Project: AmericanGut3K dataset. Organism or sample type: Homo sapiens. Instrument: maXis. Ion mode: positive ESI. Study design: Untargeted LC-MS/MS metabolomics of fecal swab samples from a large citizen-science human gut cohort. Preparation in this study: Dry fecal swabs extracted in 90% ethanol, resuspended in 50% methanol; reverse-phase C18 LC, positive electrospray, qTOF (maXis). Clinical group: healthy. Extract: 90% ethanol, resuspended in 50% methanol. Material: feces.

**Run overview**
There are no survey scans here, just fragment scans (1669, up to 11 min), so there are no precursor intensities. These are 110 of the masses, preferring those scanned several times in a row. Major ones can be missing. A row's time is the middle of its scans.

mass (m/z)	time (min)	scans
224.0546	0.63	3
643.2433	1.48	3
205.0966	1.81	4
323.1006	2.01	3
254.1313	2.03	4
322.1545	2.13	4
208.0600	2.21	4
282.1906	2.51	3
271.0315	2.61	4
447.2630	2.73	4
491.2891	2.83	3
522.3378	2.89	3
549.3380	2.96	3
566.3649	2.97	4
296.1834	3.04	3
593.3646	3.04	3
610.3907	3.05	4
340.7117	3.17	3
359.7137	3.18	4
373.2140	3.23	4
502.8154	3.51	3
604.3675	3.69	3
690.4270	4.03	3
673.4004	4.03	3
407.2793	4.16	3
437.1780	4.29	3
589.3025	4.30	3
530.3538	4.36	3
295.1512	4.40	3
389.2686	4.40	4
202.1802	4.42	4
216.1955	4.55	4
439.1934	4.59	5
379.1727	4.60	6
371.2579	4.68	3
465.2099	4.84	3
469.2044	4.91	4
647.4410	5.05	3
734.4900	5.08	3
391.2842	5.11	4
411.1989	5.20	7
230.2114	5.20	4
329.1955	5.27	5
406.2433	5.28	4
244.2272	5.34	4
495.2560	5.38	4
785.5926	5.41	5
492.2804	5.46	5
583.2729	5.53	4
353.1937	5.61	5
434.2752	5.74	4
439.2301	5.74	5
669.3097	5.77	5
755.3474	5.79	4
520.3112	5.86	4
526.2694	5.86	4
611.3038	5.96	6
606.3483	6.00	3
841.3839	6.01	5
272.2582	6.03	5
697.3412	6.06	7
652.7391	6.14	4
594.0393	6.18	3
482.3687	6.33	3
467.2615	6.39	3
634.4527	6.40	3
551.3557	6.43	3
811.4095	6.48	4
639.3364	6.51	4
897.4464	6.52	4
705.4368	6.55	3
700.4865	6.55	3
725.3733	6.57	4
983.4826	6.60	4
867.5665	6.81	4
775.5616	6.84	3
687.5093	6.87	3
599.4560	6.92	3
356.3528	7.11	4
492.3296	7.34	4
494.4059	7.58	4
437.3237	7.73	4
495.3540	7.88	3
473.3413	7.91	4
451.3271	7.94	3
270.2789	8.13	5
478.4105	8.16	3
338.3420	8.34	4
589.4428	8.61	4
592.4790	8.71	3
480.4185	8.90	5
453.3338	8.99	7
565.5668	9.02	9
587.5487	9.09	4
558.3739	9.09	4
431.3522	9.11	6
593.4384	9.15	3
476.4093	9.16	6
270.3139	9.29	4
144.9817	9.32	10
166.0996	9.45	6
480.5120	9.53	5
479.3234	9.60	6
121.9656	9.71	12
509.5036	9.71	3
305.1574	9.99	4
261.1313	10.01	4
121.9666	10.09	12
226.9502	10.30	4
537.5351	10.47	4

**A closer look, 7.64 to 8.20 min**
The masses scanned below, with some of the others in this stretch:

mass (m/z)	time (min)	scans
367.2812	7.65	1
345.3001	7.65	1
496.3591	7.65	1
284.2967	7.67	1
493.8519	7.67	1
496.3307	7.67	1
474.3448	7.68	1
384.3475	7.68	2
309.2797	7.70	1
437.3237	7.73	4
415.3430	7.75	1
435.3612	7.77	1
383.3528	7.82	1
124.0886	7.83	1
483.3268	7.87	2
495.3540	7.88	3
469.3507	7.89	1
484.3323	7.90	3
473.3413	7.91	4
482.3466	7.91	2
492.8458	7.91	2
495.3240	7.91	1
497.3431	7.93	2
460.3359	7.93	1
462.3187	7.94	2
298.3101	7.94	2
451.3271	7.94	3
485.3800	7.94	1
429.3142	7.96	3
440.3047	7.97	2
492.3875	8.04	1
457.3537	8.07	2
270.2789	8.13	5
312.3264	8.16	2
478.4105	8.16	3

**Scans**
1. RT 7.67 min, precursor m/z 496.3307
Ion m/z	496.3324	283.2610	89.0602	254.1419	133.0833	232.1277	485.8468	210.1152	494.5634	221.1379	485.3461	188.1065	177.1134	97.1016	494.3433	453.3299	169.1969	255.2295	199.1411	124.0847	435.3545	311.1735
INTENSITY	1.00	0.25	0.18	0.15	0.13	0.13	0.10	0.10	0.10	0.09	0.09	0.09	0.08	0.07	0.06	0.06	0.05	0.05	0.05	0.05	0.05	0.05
By mass alone: 97.1016 C7H13+, 89.0602 C4H9O2+. Commonly read as 89.0602 (polyethylene glycol unit), though other structures fit. Formula: undetermined. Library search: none.

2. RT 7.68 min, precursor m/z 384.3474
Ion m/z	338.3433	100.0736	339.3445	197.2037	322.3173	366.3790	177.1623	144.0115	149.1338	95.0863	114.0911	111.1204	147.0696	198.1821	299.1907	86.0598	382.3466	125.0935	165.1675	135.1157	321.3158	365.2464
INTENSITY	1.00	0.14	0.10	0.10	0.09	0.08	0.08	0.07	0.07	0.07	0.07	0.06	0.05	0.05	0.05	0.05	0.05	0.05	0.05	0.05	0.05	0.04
Ion formula C23H46NO3+; adduct and structure open.

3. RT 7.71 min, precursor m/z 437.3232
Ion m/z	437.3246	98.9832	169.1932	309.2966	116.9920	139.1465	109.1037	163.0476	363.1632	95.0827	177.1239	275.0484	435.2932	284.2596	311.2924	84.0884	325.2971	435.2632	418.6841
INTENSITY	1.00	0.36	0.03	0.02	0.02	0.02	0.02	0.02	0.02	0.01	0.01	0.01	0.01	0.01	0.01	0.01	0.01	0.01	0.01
Tentative composition C24H46NaO5+. Another ion of the same compound would help confirm this.

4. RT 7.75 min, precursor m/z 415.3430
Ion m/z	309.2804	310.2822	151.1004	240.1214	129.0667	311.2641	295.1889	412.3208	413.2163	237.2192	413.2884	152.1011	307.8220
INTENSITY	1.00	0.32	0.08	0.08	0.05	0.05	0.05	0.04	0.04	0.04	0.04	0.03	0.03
Ion formula C24H47O5+; adduct and structure open. A better scan would help confirm this.

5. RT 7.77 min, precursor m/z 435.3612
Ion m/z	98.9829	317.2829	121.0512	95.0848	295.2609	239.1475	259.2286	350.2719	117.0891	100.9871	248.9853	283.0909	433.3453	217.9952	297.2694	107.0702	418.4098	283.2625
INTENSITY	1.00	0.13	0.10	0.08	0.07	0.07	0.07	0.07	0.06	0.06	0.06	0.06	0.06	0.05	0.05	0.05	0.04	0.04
Ion formula C24H52O4P+; adduct and structure open. A better scan would help confirm this.

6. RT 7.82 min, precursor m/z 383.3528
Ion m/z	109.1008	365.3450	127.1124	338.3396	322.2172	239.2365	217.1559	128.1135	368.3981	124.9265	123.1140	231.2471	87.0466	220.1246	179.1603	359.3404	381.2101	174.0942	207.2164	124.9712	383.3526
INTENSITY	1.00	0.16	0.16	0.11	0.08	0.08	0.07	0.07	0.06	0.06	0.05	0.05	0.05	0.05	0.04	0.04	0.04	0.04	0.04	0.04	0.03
C24H47O3+; most likely C24H46O3 as [M+H]+. No structure assigned. A better scan would help confirm this.
Annotated peaks:
109.1008 C8H13+
127.1124 C8H15O+
239.2365 C16H31O+
383.3526 C24H47O3+ (precursor)

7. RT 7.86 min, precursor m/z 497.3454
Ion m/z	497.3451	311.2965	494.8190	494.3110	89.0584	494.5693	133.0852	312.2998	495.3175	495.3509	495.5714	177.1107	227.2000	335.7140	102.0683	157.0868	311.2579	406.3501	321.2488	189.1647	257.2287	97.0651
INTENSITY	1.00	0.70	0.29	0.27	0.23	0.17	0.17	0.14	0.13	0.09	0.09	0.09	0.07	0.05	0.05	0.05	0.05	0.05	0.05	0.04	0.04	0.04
Tentative composition C28H49O7+. A better scan would help confirm this.

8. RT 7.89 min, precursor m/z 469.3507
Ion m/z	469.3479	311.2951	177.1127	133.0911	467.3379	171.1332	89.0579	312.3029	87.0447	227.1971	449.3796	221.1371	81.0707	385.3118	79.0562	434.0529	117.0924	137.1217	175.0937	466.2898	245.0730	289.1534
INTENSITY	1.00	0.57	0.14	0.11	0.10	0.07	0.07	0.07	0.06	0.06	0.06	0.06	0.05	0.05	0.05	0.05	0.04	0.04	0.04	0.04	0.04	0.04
Tentative composition C27H49O6+. Another ion of the same compound would help confirm this.
Annotated peaks:
81.0707 C6H9+
87.0447 C4H7O2+
311.2951 C20H39O2+
385.3118 C26H41O2+
469.3479 C27H49O6+ (precursor)

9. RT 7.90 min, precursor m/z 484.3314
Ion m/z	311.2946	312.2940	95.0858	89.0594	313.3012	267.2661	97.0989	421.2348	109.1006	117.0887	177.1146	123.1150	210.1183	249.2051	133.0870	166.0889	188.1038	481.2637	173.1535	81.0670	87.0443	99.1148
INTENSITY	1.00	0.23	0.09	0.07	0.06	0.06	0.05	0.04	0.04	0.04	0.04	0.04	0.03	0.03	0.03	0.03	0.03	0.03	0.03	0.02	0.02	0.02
By mass alone: 95.0858 C7H11+, 89.0594 C4H9O2+. Formula: undetermined. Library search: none.

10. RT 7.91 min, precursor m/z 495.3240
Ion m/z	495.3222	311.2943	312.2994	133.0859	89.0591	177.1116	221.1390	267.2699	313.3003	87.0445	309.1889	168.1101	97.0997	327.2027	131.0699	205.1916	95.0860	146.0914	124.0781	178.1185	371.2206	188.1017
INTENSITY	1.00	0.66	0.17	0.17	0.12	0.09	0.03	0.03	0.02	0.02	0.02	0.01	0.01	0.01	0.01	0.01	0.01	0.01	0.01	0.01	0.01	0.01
By mass alone: 133.0859 C6H13O3+, 89.0591 C4H9O2+. Commonly read as 133.0859 (polyethylene glycol unit), 89.0591 (polyethylene glycol unit), though other structures fit. Formula: undetermined. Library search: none.

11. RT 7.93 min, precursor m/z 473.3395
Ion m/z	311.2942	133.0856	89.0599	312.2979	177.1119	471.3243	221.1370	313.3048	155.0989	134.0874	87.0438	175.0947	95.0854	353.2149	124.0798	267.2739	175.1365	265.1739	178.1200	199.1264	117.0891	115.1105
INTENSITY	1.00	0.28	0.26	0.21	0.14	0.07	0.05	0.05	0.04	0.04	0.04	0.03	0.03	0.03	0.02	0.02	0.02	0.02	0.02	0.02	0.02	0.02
Tentative composition C28H45N2O4+. A better scan would help confirm this.
Annotated peaks:
311.2942 C20H39O2+

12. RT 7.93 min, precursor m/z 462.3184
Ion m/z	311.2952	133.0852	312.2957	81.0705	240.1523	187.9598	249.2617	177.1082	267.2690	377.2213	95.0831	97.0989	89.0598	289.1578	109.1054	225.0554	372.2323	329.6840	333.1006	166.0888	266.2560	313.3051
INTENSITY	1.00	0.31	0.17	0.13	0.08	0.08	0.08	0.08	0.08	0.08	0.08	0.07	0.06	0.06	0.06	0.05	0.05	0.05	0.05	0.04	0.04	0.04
Tentative composition C27H44NO5+. A better scan would help confirm this.
Structure candidates for C27H40O5 [M+NH4]+, most likely first:
CC1CCC2(OC1)OC1CC3C4CCC5CC(O)CCC5(C)C4C(=O)C(=O)C3(C)C1C2C, p=0.10
CC1COC2(OC3CC4C5CCC6CC(O)CCC6(C)C5CC(=O)C4(C)C3C2C)C(=O)C1, p=0.07
Nummularogenin, CC1CCC2(OC1)OC1CC3C4CCC5CC(O)C(=O)CC5(C)C4CC(=O)C3(C)C1C2C, p=0.03
something else, p=0.80
Annotated peaks:
81.0705 C6H9+
225.0554 C14H9O3+
267.2690 C18H35O+
311.2952 C20H39O2+

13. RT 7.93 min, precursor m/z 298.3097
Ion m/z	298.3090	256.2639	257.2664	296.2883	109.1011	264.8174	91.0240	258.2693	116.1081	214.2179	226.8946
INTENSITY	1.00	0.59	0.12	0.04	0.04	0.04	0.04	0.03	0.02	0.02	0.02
Tentatively N-ethylheptadecanamide, CCCCCCCCCCCCCCCCC(=O)NCC or a related isomer (C19H39NO, [M+H]+). Class: Fatty Acyls. A better scan would help confirm this.
Annotated peaks:
109.1011 C8H13+
256.2639 C16H34NO+
298.3090 C19H40NO+ (precursor)

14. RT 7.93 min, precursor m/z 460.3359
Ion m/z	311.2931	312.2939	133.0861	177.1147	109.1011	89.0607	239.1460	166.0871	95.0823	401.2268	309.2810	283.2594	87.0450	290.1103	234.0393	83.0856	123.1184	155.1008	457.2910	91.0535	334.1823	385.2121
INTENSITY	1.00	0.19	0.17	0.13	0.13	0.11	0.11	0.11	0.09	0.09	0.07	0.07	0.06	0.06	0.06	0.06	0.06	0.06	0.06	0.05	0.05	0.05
By mass alone: 133.0861 C6H13O3+, 109.1011 C8H13+, 91.0535 C7H7+, 83.0856 C6H11+. Commonly read as 133.0861 (polyethylene glycol unit), though other structures fit. Formula: undetermined. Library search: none.

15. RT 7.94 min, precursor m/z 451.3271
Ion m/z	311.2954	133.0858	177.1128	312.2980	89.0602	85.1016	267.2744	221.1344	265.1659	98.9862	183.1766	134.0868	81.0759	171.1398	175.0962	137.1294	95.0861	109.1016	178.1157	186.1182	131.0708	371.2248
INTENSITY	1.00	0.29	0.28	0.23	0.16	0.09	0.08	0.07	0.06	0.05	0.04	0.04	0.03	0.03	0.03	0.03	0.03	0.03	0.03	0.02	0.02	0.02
By mass alone: 89.0602 C4H9O2+, 85.1016 C6H13+. Commonly read as 89.0602 (polyethylene glycol unit), though other structures fit. Tentative formulas, best first: C23H47O8+, score 0.45. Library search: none.

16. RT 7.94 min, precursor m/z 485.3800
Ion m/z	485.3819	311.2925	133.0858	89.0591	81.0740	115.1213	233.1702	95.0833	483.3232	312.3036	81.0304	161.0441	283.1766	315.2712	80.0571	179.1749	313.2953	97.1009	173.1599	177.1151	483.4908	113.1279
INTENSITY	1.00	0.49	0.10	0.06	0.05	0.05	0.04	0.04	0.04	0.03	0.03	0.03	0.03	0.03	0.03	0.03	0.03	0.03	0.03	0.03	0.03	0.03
Tentative composition C28H53O6+. A better scan would help confirm this.
Structure candidates for C28H52O6 [M+H]+, most likely first:
C=C(C)C(=O)OCCOCCOCCOC(=O)CCCCCCCCCCCCCCCCC, p=0.20
something else, p=0.80
Annotated peaks:
97.1009 C7H13+
161.0441 C6H9O5+
311.2925 C20H39O2+

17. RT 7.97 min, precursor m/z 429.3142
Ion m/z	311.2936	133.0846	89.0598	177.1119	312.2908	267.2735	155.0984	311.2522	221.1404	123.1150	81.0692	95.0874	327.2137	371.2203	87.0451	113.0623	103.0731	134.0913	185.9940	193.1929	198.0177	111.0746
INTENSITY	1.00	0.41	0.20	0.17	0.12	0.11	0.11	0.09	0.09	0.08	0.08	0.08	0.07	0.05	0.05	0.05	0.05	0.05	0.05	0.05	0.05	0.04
By mass alone: 89.0598 C4H9O2+, 81.0692 C6H9+. Commonly read as 89.0598 (polyethylene glycol unit), though other structures fit. Formula: undetermined. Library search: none.

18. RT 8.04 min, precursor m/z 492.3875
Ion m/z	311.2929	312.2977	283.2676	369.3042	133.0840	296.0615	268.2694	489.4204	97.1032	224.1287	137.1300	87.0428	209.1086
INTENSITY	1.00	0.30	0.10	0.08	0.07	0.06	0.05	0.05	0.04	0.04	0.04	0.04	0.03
Tentative composition C26H54NO7+. Another ion of the same compound would help confirm this.
Annotated peaks:
224.1287 C12H18NO3+
311.2929 C20H39O2+

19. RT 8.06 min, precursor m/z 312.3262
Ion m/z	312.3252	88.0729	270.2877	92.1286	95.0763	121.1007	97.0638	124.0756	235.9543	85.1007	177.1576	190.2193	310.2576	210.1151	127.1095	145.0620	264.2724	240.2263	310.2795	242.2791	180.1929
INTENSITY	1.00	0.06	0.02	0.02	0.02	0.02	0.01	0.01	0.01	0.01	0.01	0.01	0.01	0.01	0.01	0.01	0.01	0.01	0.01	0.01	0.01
Ion formula C20H42NO+; adduct and structure open. A better scan would help confirm this.

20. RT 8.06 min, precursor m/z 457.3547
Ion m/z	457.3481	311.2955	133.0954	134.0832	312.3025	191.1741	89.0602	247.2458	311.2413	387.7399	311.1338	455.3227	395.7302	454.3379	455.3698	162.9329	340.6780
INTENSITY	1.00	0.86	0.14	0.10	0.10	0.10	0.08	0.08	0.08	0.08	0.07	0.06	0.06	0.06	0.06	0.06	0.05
Tentative composition C26H49O6+. A better scan would help confirm this.
Annotated peaks:
311.2955 C20H39O2+
457.3481 C26H49O6+ (precursor)

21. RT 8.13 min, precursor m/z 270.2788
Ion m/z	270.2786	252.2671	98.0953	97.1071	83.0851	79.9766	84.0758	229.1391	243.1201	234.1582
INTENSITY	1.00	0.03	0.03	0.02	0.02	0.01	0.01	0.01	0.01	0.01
Ion formula C17H36NO+; adduct and structure open.

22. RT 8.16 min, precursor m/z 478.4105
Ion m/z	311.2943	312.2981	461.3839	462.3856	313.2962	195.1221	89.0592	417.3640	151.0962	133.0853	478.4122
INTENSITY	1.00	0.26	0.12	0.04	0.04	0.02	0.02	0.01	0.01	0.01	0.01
Ion formula C26H56NO6+; adduct and structure open. Some main peaks are unassigned, so the spectrum may be mixed.

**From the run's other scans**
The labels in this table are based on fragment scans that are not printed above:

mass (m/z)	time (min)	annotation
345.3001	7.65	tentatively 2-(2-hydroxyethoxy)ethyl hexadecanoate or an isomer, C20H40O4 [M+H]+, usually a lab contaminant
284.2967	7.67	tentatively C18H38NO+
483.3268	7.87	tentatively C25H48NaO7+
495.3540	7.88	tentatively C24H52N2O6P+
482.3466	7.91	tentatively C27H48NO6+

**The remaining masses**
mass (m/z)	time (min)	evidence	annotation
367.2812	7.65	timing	probably [M+Na]+ of the molecule that gives 345.3001 (tentatively 2-(2-hydroxyethoxy)ethyl hexadecanoate or an isomer), usually a lab contaminant
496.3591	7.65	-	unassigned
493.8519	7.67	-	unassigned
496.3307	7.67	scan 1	unassigned
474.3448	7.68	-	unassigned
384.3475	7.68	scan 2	probably C23H46NO3+
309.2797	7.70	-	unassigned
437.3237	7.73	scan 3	tentatively C24H46NaO5+
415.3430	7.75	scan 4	probably C24H47O5+
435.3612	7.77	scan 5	probably C24H52O4P+
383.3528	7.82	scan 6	probably C24H46O3 [M+H]+
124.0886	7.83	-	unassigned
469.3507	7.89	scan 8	tentatively C27H49O6+
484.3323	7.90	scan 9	unassigned
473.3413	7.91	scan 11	tentatively C28H45N2O4+
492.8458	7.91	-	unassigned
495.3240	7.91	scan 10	unassigned
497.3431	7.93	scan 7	tentatively C28H49O7+
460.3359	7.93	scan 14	unassigned
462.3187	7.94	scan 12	tentatively C27H44NO5+
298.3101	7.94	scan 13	tentatively N-ethylheptadecanamide or an isomer, C19H39NO [M+H]+, usually a lab contaminant
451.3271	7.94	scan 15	unassigned
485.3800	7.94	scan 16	tentatively C28H53O6+
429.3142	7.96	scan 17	unassigned
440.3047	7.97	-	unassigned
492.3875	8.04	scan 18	tentatively C26H54NO7+
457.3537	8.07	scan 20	tentatively C26H49O6+
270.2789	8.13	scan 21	probably C17H36NO+
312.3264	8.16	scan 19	probably C20H42NO+
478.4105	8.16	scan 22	probably C26H56NO6+ (the spectrum may be mixed)

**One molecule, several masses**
- At 7.65 min, 2 masses probably come from one molecule, tentatively 2-(2-hydroxyethoxy)ethyl hexadecanoate or an isomer (C20H40O4), usually a lab contaminant: 345.3001 [M+H]+ and 367.2812 [M+Na]+.